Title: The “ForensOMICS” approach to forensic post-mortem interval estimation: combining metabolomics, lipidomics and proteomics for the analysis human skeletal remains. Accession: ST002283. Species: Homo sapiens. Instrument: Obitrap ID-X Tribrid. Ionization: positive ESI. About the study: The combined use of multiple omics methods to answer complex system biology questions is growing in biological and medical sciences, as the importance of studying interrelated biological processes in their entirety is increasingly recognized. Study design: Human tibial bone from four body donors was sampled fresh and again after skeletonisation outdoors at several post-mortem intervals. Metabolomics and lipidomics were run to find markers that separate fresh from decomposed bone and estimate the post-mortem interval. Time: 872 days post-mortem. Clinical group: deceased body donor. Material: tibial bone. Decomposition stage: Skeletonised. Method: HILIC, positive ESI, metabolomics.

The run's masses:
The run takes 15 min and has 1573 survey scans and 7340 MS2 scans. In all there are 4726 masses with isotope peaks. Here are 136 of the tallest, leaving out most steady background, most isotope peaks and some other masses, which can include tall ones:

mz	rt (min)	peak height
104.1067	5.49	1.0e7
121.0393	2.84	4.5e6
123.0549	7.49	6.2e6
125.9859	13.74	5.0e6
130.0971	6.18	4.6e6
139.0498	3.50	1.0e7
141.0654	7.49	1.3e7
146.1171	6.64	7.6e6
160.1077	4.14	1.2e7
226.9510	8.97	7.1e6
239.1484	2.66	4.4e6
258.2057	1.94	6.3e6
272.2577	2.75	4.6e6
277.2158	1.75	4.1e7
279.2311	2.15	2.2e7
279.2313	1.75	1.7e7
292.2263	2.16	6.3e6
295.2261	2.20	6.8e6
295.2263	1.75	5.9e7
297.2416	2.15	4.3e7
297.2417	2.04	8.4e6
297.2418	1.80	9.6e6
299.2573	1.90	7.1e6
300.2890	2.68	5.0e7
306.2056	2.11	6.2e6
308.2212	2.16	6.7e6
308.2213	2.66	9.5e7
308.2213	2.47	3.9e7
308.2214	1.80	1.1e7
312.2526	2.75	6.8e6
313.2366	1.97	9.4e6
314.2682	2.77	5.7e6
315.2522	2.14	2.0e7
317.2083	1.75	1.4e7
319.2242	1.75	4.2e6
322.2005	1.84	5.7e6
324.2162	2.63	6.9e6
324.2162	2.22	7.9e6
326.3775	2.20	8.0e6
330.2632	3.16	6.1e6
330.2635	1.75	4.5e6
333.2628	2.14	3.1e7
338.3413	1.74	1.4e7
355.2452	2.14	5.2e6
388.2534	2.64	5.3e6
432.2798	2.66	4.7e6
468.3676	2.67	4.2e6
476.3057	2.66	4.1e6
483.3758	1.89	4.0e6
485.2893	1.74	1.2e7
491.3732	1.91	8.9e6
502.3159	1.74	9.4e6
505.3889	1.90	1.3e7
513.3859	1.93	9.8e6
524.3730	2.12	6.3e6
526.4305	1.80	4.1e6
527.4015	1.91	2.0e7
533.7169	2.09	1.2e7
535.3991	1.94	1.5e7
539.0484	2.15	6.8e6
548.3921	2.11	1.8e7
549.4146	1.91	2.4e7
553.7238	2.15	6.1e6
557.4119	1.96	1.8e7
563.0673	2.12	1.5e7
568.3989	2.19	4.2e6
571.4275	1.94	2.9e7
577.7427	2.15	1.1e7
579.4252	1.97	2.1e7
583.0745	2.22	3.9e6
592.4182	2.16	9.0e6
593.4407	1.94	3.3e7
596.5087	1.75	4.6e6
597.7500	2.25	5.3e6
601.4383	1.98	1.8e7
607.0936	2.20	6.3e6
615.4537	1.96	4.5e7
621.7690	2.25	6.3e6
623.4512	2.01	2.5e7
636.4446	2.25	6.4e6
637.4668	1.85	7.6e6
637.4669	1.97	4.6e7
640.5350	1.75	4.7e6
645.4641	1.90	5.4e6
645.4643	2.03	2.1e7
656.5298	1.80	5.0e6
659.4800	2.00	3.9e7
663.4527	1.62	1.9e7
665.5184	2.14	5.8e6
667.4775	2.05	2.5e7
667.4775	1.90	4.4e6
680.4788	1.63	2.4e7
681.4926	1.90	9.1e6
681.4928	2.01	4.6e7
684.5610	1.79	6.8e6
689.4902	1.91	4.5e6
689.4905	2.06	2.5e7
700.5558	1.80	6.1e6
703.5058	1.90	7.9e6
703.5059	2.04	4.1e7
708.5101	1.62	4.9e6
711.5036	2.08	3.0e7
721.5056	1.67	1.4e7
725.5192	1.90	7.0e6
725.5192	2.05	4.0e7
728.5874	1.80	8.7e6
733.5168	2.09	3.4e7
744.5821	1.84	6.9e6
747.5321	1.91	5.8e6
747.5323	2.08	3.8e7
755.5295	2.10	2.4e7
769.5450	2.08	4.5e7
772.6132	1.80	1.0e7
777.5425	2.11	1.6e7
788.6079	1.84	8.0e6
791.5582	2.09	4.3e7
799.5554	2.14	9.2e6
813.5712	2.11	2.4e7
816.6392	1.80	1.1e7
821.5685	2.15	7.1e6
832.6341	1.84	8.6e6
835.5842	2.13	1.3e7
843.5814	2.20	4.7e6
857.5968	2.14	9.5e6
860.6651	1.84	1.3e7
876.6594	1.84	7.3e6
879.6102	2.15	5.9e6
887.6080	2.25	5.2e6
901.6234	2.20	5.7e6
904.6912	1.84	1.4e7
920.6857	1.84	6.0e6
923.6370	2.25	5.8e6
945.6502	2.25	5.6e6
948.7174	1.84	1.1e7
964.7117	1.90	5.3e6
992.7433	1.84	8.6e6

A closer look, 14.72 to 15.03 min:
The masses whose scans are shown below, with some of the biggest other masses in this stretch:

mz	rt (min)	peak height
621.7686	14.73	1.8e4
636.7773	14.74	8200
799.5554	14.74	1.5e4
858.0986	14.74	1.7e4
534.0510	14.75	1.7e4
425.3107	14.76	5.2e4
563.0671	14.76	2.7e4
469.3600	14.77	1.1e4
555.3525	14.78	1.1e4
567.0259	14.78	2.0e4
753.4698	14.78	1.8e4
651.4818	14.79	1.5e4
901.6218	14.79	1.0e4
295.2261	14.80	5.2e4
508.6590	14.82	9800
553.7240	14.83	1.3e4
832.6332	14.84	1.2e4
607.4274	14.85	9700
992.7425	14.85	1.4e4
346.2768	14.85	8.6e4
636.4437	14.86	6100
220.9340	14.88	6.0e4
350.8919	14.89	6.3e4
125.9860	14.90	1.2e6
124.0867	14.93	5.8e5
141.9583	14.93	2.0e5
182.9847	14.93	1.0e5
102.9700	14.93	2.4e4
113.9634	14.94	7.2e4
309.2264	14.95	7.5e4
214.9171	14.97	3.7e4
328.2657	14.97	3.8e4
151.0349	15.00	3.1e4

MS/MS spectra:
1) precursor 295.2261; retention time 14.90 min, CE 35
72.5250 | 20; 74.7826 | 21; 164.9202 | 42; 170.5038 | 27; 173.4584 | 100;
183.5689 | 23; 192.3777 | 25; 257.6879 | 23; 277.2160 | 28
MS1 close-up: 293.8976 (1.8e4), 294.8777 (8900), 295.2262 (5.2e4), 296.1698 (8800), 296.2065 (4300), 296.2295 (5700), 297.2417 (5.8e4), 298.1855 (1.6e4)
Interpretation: Ion formula C18H31O3+; adduct and structure open. A better scan would help confirm this. Some main peaks are unassigned, so the spectrum may be mixed.

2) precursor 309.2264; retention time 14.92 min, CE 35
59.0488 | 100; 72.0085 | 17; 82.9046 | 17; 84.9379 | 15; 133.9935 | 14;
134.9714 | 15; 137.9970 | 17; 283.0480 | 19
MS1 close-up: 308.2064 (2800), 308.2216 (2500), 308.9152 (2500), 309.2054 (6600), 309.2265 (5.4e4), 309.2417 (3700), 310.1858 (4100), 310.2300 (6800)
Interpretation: Tentatively PPG (5), CC(O)COC(C)COC(C)COC(C)COC(C)CO (C15H32O6, [M+H]+). Some main peaks are unassigned, so the spectrum may be mixed.

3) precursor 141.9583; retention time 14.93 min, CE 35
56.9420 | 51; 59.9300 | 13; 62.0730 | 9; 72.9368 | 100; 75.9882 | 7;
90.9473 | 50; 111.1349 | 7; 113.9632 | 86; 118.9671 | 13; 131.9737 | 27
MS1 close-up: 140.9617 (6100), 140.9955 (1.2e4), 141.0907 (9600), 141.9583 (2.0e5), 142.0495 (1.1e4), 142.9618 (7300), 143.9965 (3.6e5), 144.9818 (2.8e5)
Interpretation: Reads as inorganic or metal-containing ion. Confidence 0.80.

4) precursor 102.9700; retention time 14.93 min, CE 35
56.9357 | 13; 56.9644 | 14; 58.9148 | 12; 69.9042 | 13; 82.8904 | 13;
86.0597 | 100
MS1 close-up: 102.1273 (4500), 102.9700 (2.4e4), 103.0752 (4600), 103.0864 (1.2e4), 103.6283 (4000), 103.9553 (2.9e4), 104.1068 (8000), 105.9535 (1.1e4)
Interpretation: Reads as inorganic or metal-containing ion. Confidence 0.65.

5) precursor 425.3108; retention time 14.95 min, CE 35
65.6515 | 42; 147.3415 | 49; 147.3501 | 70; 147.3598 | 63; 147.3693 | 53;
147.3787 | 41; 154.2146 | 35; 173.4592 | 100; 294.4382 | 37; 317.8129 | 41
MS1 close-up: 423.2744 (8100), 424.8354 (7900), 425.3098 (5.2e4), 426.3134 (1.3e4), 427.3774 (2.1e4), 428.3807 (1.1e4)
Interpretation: Tentative composition C21H45O8+. A better scan would help confirm this. Some main peaks are unassigned, so the spectrum may be mixed.

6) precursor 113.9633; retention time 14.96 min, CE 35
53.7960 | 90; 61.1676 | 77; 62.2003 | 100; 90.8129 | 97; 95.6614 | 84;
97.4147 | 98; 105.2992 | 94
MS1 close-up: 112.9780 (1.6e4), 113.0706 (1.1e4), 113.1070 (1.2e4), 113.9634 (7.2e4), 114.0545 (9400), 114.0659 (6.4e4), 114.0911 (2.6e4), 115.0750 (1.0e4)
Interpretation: Likely iron adduct ion: FeC2H4NO+. A better scan would help confirm this. Confidence 0.95. The spectrum may be mixed.

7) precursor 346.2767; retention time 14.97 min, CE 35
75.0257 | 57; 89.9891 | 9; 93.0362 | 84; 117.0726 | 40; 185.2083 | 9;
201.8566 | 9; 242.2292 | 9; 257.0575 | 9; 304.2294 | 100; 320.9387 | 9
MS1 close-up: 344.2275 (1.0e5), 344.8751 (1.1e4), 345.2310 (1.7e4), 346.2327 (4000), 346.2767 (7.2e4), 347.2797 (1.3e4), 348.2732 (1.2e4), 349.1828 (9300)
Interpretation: Neutral losses: C3H6 to 304.2294. Tentative formulas, best first: C19H40NO2S+ 0.30.

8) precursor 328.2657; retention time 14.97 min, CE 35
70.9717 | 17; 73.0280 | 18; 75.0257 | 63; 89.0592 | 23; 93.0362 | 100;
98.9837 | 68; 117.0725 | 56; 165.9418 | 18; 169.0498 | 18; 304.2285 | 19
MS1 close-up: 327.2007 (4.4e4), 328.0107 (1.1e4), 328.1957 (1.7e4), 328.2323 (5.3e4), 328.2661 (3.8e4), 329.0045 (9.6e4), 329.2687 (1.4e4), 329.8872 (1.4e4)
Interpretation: Not annotated. The spectrum may be mixed.

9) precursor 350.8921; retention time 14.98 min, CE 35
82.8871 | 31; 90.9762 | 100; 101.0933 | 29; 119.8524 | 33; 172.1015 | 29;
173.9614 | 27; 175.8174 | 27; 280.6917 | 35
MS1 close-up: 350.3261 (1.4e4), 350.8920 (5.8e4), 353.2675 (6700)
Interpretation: Reads as inorganic or metal-containing ion. Confidence 0.65.

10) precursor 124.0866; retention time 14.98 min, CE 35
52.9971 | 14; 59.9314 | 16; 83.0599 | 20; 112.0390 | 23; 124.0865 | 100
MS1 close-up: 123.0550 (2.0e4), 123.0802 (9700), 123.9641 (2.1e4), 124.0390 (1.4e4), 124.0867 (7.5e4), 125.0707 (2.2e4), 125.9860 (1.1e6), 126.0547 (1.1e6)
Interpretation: Tentative composition C6H10N3+.

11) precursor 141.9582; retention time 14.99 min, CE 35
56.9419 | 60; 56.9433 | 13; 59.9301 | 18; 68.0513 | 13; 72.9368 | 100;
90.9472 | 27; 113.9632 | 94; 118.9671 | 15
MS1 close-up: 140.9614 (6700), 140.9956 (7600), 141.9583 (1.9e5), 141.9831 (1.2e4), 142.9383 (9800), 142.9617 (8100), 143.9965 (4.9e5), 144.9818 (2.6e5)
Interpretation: Reads as inorganic or metal-containing ion. Confidence 0.80.

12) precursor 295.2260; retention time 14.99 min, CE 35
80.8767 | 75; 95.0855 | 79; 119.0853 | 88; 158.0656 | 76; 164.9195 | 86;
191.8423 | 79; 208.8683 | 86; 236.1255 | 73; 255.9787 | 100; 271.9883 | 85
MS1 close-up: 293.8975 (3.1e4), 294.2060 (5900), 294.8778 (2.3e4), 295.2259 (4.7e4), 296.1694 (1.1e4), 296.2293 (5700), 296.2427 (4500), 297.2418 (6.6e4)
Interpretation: Ion formula C18H31O3+; adduct and structure open. A better scan would help confirm this. Some main peaks are unassigned, so the spectrum may be mixed.

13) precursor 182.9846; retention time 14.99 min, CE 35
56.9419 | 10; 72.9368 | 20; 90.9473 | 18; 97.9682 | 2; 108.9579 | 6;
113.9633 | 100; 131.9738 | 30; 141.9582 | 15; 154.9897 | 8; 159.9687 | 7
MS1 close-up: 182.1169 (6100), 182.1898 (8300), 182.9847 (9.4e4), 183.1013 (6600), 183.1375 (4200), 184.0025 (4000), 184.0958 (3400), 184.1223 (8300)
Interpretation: Reads as inorganic or metal-containing ion. Confidence 0.80.

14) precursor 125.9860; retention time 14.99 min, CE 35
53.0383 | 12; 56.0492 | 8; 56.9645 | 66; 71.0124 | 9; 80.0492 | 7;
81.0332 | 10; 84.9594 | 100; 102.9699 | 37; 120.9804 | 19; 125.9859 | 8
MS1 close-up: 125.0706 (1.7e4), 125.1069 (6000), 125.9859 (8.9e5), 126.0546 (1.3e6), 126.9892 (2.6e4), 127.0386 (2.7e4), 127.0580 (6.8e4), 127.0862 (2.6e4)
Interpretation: Likely calcium adduct ion: CaC3H4NO2+. Confidence 0.65. The spectrum may be mixed.

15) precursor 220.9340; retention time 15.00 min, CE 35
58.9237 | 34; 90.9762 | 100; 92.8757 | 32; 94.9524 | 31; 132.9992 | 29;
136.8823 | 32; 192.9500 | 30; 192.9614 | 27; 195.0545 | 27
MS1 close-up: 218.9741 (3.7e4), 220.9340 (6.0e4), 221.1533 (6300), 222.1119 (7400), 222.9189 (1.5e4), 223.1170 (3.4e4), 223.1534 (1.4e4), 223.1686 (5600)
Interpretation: Reads as inorganic or metal-containing ion. Confidence 0.65.

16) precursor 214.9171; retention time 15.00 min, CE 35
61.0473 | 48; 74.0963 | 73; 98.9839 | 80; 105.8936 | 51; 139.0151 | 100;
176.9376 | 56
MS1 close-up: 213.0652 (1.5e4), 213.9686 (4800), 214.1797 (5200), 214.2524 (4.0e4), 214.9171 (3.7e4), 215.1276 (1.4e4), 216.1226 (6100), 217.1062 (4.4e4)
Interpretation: Reads as inorganic or metal-containing ion. Confidence 0.80.

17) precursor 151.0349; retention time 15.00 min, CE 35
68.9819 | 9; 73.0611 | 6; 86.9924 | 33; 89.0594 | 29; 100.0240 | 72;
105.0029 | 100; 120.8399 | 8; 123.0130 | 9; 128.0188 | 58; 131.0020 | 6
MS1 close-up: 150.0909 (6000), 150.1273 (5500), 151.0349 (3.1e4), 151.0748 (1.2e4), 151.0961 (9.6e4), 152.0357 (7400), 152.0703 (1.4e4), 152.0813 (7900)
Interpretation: Likely magnesium adduct ion: MgC5H7N2O2+. Confidence 0.59. The spectrum may be mixed.

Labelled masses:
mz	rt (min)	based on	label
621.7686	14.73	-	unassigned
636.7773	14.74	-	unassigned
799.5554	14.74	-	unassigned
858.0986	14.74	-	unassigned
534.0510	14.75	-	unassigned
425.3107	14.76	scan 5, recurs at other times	tentatively C21H45O8+ (the spectrum may be mixed) (perhaps background, or a peak's tail)
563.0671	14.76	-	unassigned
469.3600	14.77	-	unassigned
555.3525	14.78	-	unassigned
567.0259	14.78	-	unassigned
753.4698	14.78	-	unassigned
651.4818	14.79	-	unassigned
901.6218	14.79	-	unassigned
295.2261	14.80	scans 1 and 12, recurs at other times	probably C18H31O3+ (the spectrum may be mixed) (perhaps background, or a peak's tail)
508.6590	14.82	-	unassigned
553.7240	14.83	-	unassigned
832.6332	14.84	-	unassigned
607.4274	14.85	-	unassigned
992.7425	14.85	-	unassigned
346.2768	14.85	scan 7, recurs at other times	unassigned (perhaps background, or a peak's tail)
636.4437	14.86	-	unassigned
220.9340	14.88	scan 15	probably an inorganic or metal-containing ion
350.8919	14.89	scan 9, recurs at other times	probably an inorganic or metal-containing ion (perhaps background, or a peak's tail)
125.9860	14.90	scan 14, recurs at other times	probably a calcium adduct ion (perhaps background, or a peak's tail)
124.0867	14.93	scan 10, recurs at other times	tentatively C6H10N3+ (perhaps background, or a peak's tail)
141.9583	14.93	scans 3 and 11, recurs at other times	probably an inorganic or metal-containing ion (perhaps background, or a peak's tail)
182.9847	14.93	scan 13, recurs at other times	probably an inorganic or metal-containing ion (perhaps background, or a peak's tail)
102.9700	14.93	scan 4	probably an inorganic or metal-containing ion
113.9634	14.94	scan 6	probably an iron adduct ion
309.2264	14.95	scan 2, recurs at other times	tentatively PPG (5), C15H32O6 [M+H]+ (the spectrum may be mixed), usually a lab contaminant (perhaps background, or a peak's tail)
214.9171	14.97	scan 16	probably an inorganic or metal-containing ion
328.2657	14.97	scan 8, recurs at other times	unassigned (perhaps background, or a peak's tail)
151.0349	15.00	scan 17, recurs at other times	probably a magnesium adduct ion (perhaps background, or a peak's tail)